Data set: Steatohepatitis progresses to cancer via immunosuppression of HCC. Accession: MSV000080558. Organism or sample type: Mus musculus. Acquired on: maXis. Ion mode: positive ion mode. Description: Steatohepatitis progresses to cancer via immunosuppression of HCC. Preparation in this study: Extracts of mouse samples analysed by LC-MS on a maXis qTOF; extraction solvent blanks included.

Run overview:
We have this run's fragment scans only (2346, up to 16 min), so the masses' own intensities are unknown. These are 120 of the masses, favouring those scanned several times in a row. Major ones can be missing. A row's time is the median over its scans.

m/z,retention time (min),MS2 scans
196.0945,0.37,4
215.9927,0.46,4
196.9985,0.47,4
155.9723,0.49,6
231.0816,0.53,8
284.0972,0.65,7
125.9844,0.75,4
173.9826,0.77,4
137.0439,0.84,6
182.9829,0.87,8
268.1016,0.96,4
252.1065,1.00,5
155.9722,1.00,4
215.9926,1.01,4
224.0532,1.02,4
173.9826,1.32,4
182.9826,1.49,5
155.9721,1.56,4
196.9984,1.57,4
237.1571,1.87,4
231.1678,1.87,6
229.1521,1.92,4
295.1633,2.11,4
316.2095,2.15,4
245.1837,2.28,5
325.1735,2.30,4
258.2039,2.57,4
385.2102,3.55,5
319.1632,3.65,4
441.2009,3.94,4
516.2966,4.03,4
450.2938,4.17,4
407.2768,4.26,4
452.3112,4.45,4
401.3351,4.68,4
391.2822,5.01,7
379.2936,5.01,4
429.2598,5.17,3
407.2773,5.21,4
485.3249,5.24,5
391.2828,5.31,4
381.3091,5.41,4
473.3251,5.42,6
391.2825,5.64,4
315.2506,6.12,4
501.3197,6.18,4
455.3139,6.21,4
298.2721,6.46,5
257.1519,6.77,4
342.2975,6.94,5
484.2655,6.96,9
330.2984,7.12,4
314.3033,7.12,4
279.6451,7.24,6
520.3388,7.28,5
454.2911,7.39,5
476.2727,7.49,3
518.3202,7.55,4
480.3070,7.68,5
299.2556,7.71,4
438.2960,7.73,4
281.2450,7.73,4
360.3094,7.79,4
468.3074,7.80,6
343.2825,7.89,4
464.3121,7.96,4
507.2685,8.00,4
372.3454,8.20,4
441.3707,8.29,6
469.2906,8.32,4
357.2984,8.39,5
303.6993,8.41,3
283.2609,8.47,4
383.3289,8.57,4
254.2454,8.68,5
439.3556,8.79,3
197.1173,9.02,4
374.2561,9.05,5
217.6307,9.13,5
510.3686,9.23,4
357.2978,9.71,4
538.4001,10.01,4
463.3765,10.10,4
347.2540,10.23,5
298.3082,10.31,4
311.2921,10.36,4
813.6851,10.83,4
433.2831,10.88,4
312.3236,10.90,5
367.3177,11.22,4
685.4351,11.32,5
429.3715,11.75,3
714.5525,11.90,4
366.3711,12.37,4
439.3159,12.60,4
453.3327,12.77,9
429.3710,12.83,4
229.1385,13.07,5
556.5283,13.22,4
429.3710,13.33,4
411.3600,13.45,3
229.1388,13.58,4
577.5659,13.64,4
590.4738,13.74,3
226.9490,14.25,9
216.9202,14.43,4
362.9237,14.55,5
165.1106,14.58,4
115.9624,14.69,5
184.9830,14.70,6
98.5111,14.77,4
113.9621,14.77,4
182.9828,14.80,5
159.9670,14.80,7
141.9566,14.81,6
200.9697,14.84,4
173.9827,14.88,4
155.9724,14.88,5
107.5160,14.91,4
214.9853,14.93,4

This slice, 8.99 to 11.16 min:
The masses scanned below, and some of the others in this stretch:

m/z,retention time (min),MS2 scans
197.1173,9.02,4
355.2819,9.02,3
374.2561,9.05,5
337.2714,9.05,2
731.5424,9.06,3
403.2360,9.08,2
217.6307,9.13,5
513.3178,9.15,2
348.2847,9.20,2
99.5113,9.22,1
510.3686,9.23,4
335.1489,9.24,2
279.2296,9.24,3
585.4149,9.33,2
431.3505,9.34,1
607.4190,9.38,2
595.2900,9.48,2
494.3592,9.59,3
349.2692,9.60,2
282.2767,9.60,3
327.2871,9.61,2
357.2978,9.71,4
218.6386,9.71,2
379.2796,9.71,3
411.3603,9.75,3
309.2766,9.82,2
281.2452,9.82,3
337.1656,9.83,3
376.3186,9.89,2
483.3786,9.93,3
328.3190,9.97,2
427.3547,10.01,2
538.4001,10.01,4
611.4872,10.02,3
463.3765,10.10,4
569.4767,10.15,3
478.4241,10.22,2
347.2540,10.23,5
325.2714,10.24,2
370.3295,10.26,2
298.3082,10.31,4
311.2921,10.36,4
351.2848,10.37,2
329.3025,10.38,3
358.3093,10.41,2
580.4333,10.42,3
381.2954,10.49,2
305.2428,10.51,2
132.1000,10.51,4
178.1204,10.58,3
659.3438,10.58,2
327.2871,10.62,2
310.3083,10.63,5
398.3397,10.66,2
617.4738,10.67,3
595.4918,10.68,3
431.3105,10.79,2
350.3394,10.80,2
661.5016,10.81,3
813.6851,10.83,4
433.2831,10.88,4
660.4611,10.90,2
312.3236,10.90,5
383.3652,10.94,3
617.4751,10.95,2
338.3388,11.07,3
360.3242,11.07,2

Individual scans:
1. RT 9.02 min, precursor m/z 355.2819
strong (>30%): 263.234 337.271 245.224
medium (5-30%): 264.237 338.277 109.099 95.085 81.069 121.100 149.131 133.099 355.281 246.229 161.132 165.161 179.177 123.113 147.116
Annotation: Lipid MG 18:2 (C21H38O4, [M+H]+), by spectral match.
Peaks: 355.281: precursor; 337.271: C21H37O3+ (H2O lost); 263.234: C18H31O+ (C3H8O3 lost); 245.224: C18H29+; 179.177: C13H23+ (C8H16O4 lost); 149.131: C11H17+; 147.116: C11H15+; 133.099: C10H13+; 121.100: C9H13+; 109.099: C8H13+; 95.085: C7H11+; 81.069: C6H9+

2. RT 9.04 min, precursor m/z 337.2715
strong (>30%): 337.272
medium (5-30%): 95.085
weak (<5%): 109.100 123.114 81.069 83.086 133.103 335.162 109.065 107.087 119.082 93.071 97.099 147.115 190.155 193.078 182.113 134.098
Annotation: Comes out with scan 1, and the two masses fit one molecule, C21H38O4, as [M+H]+ there and [M+H-H2O]+ here. That would make the ion C21H37O3+.
Peaks: 337.272: precursor; 147.115: C11H15+ (C10H22O3 lost); 123.114: C9H15+; 109.100: C8H13+; 97.099: C7H13+; 95.085: C7H11+; 81.069: C6H9+

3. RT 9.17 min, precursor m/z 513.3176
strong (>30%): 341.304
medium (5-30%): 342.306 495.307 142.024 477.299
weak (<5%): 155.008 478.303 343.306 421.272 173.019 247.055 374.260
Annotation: Probably LPG 18:0, C24H49O9P, as [M+H]+. (p = 0.75).
Peaks: 341.304: C21H41O3+ (C3H9O6P lost); 155.008: C3H8O5P+; 142.024: C6H6O4+•

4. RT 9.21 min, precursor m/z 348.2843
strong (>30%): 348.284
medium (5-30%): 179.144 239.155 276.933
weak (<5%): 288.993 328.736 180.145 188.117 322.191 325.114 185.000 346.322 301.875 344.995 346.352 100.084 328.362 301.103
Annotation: Best ion formula, uncertain: C20H39NNaO2+. This ion alone may not settle the call.

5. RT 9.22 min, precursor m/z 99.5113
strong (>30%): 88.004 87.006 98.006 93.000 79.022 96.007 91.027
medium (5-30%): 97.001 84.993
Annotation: Unassigned.

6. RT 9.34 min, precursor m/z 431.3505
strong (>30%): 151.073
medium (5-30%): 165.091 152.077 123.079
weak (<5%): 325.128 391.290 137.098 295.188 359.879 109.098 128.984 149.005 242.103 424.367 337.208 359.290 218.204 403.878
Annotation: Ion formula C28H47O3+; adduct and structure open. (p = 0.93).
Peaks: 151.073: C9H11O2+; 123.079: C8H11O+

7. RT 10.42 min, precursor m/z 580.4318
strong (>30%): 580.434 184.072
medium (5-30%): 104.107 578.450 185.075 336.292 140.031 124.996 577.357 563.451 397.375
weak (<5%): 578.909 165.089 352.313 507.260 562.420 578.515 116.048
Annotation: Fragments are those of a lysophosphatidylcholine. Mass fits LPC 22:0, C30H62NO7P, as [M+H]+.
Peaks: 580.434: precursor; 562.420: C30H61NO6P+ (H2O lost); 165.089: C10H13O2+; 116.048: C8H6N+; 104.107: C5H14NO+

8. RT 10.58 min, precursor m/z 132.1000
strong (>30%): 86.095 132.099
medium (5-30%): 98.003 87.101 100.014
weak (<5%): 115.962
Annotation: Neutral losses: CH2O2 to 86.095. By mass alone: 86.095 C5H12N+. Often a marker: 86.095 (leucine or isoleucine immonium); isomers are possible.

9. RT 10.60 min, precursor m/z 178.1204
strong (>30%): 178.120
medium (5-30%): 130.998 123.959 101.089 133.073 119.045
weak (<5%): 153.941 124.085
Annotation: Ion formula C11H16NO+; adduct and structure open. A better scan would help confirm this.

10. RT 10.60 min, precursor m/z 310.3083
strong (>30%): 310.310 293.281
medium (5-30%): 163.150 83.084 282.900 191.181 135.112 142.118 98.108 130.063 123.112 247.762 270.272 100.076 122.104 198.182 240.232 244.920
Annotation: Neutral losses: NH3 to 293.281. By mass alone: 83.084 C6H11+.

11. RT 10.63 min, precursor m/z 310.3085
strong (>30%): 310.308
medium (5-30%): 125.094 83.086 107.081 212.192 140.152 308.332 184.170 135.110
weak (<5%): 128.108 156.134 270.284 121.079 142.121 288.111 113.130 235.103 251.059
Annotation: Ion formula C20H40NO+; adduct and structure open.

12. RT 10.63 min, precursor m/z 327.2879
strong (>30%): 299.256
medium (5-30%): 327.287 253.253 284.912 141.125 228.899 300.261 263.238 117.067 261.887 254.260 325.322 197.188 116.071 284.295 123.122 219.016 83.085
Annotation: Best ion formula, uncertain: C20H39O3+. (p = 0.81).
Peaks: 327.287: precursor; 299.256: C18H35O3+ (C2H4 lost); 197.188: C13H25O+ (C7H14O2 lost); 141.125: C9H17O+ (C11H22O2 lost); 83.085: C6H11+

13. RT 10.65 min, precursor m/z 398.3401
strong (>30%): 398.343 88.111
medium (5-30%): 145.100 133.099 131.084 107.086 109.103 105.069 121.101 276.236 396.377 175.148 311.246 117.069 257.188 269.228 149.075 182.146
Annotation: Tentative formulas, best first: C27H44NO+ 0.70. Top candidate: [M+H]+ of C27H43NO. Assuming C27H44NO+: fragment formulas: 257.188 C18H25O+, 145.100 C11H13+, 133.099 C10H13+, 131.084 C10H11+, 121.101 C9H13+, 117.069 C9H9+, 105.069 C8H9+, 88.111 C5H14N+.

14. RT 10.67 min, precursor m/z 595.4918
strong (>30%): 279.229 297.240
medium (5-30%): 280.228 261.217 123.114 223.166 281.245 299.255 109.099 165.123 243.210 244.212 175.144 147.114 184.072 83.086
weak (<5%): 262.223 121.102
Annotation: Likely formula C36H66O6 ([M+H]+, ion C36H67O6+). (p = 0.71).
Peaks: 299.255: C18H35O3+; 297.240: C18H33O3+; 281.245: C18H33O2+; 279.229: C18H31O2+; 261.217: C18H29O+; 243.210: C18H27+; 223.166: C14H23O2+; 147.114: C11H15+; 109.099: C8H13+
Structure candidates for C36H66O6 [M+H]+, most likely first: CCCCCCC(O)CC1OC1CCCCCCCC(=O)OC(CC=CCCCCCCCC(=O)O)CCCCCC: 7%; something else: 93%

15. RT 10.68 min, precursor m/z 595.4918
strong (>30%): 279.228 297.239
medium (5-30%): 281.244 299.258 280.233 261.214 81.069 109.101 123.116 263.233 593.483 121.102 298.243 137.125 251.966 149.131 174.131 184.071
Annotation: Likely formula C36H66O6 ([M+H]+, ion C36H67O6+). (p = 0.71).
Peaks: 297.239: C18H33O3+; 281.244: C18H33O2+; 279.228: C18H31O2+; 263.233: C18H31O+; 149.131: C11H17+; 123.116: C9H15+; 109.101: C8H13+; 81.069: C6H9+
Structure candidates for C36H66O6 [M+H]+, most likely first: CCCCCCC(O)CC1OC1CCCCCCCC(=O)OC(CC=CCCCCCCCC(=O)O)CCCCCC: 7%; something else: 93%

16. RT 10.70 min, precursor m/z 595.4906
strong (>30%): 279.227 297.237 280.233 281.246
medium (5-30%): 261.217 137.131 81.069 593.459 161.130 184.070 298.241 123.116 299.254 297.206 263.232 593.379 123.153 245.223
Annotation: Ion formula C36H67O6+; adduct and structure open. (p = 0.93).
Peaks: 299.254: C18H35O3+; 297.237: C18H33O3+; 281.246: C18H33O2+; 279.227: C18H31O2+; 263.232: C18H31O+; 261.217: C18H29O+; 245.223: C18H29+; 161.130: C12H17+; 137.131: C10H17+; 123.116: C9H15+; 81.069: C6H9+
Structure candidates for C36H66O6 [M+H]+, most likely first: CCCCCCC(O)CC1OC1CCCCCCCC(=O)OC(CC=CCCCCCCCC(=O)O)CCCCCC: 7%; something else: 93%

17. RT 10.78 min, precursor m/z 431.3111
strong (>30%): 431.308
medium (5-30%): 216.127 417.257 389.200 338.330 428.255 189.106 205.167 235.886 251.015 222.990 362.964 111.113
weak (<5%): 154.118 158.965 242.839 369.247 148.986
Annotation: Best ion formula, uncertain: C25H44NaO4+. This ion alone may not settle the call.

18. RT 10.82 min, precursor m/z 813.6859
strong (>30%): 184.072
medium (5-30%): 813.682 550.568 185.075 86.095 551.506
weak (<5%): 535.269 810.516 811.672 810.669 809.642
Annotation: Best ion formula, uncertain: C47H94N2O6P+. (p = 0.59).
Peaks: 813.682: precursor; 551.506: C34H67N2O3+; 184.072: C5H15NO4P+; 86.095: C5H12N+

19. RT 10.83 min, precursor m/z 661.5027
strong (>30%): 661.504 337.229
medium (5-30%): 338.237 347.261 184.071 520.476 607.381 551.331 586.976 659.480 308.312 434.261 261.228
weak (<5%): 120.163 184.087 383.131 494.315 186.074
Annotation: Unassigned.

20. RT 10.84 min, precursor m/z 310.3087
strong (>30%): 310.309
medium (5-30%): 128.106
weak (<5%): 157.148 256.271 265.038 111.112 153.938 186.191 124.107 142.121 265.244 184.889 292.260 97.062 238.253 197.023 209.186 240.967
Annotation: Best ion formula, uncertain: C20H40NO+.

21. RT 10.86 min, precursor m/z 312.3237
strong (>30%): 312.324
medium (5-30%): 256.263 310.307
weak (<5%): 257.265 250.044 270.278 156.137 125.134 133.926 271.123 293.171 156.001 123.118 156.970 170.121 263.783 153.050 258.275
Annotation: Likely formula C20H41NO ([M+H]+, ion C20H42NO+). (p = 0.79).
Peaks: 312.324: precursor; 270.278: C17H36NO+ (C3H6 lost); 258.275: C16H36NO+ (C4H6 lost); 256.263: C16H34NO+ (C4H8 lost); 156.137: C9H18NO+ (C11H24 lost)
Structure candidates for C20H41NO [M+H]+, most likely first: N-butylhexadecanamide, CCCCCCCCCCCCCCCC(=O)NCCCC: 13%; something else: 87%

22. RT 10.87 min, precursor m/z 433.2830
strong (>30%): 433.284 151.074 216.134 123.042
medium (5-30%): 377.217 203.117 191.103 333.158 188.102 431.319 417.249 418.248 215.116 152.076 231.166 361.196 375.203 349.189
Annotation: Tentatively CCOc1ccc2c(c1)C(C)=CC(C)(C)N2c1cc(OCC)cc2c1NC(C)(C)C=C2C (C28H36N2O2, [M+H]+).

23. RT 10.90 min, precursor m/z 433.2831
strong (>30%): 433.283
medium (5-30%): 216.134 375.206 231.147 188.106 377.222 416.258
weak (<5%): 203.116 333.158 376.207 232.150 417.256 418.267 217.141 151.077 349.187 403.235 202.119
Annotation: Ion formula C28H37N2O2+; adduct and structure open. A better scan would help confirm this.

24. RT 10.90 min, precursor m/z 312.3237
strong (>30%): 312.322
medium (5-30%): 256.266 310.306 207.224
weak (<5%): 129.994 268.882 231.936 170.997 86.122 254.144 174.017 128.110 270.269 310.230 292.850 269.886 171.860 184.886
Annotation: Best ion formula, uncertain: C20H42NO+. A better scan would help confirm this.

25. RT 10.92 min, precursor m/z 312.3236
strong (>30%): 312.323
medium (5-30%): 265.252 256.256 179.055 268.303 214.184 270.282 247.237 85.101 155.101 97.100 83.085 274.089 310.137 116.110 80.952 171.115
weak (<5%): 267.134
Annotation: Best ion formula, uncertain: C20H42NO+. A better scan would help confirm this.

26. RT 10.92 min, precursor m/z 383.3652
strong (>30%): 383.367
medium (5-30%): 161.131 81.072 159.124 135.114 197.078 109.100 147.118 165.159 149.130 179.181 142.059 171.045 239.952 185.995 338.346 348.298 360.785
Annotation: By mass alone: 161.131 C12H17+, 142.059 C5H8N3O2+, 109.100 C8H13+.

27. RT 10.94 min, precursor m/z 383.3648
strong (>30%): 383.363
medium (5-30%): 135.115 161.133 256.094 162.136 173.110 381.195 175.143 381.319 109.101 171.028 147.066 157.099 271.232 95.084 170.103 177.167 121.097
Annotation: Best ion formula, uncertain: C28H47+. A better scan would help confirm this.

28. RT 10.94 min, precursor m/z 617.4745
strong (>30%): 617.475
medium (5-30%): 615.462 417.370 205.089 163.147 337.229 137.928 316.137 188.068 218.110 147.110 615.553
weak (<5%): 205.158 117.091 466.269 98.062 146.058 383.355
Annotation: By mass alone: 163.147 C12H19+, 147.110 C6H15N2O2+, 117.091 C6H13O2+.

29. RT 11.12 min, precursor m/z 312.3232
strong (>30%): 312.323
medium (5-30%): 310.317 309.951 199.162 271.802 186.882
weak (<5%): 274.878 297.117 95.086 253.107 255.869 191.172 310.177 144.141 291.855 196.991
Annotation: Best ion formula, uncertain: C20H42NO+. A better scan would help confirm this.

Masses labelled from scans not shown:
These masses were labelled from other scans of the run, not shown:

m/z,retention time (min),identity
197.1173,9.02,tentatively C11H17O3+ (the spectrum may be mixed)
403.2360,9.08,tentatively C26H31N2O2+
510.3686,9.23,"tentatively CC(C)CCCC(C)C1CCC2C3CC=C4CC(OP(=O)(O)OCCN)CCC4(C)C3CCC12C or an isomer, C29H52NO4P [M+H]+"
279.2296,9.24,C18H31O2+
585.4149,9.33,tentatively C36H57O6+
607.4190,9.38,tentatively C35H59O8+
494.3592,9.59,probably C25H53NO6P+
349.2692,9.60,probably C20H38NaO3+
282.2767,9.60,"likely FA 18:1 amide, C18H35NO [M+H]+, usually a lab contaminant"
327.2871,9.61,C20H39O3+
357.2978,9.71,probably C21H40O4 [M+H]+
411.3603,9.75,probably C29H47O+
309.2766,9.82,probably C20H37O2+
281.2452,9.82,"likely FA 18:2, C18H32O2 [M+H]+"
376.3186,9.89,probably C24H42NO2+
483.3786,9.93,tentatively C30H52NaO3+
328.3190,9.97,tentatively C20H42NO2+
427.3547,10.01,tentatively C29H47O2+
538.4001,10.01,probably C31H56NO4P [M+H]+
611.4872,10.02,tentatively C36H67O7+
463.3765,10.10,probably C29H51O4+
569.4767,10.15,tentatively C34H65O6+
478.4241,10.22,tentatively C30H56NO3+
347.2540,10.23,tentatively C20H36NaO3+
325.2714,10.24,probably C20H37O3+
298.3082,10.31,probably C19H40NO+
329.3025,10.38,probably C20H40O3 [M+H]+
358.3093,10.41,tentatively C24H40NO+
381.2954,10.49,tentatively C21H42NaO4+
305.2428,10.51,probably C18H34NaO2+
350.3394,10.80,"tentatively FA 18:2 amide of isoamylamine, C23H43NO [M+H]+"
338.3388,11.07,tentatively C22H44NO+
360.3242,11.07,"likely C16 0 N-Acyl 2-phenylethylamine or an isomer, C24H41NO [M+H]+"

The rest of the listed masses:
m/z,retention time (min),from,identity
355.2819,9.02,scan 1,"putatively MG 18:2, C21H38O4 [M+H]+"
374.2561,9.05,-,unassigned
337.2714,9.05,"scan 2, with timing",probably [M+H-H2O]+ of the molecule that gives 355.2819 (putatively MG 18:2)
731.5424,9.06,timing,probably [2M+Na]+ of the molecule that gives 355.2819 (putatively MG 18:2)
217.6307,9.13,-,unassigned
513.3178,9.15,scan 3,"likely LPG 18:0, C24H49O9P [M+H]+"
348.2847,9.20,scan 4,tentatively C20H39NNaO2+
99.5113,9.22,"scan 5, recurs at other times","unassigned (perhaps background, or a peak's tail)"
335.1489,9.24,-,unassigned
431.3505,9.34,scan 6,C28H47O3+
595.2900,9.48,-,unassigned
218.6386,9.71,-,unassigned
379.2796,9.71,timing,probably [M+Na]+ of the molecule that gives 357.2978 (C21H40O4)
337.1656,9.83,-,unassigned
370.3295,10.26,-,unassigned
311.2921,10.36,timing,probably [M+H-H2O]+ of the molecule that gives 329.3025 (C20H40O3)
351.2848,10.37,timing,probably [M+Na]+ of the molecule that gives 329.3025 (C20H40O3)
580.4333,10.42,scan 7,"LPC 22:0, C30H62NO7P [M+H]+"
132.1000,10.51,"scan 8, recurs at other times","unassigned (perhaps background, or a peak's tail)"
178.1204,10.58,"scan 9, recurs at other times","probably C11H16NO+ (perhaps background, or a peak's tail)"
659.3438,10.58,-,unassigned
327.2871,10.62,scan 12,tentatively C20H39O3+
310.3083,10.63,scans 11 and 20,probably C20H40NO+
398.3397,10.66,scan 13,unassigned
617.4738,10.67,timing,probably [M+Na]+ of the molecule that gives 595.4918 (C36H66O6)
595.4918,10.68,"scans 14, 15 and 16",probably C36H66O6 [M+H]+
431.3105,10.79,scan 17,tentatively C25H44NaO4+
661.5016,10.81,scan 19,unassigned
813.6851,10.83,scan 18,tentatively C47H94N2O6P+
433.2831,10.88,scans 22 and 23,"tentatively CCOc1ccc2c(c1)C(C)=CC(C)(C)N2c1cc(OCC)cc2c1NC(C)(C)C=C2C, C28H36N2O2 [M+H]+, usually a lab contaminant"
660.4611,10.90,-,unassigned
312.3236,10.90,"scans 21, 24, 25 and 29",probably C20H41NO [M+H]+
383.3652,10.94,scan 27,tentatively C28H47+
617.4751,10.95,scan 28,unassigned

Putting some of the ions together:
- At 9.02 min, 3 masses probably come from one molecule, putatively MG 18:2 (C21H38O4): 355.2819 [M+H]+, 337.2714 [M+H-H2O]+ and 731.5424 [2M+Na]+.
- At 9.71 min, 2 masses probably come from one molecule, C21H40O4: 357.2978 [M+H]+ and 379.2796 [M+Na]+.
- At 10.38 min, 3 masses probably come from one molecule, C20H40O3: 329.3025 [M+H]+, 351.2848 [M+Na]+ and 311.2921 [M+H-H2O]+.
- At 10.68 min, 2 masses probably come from one molecule, C36H66O6: 595.4918 [M+H]+ and 617.4738 [M+Na]+.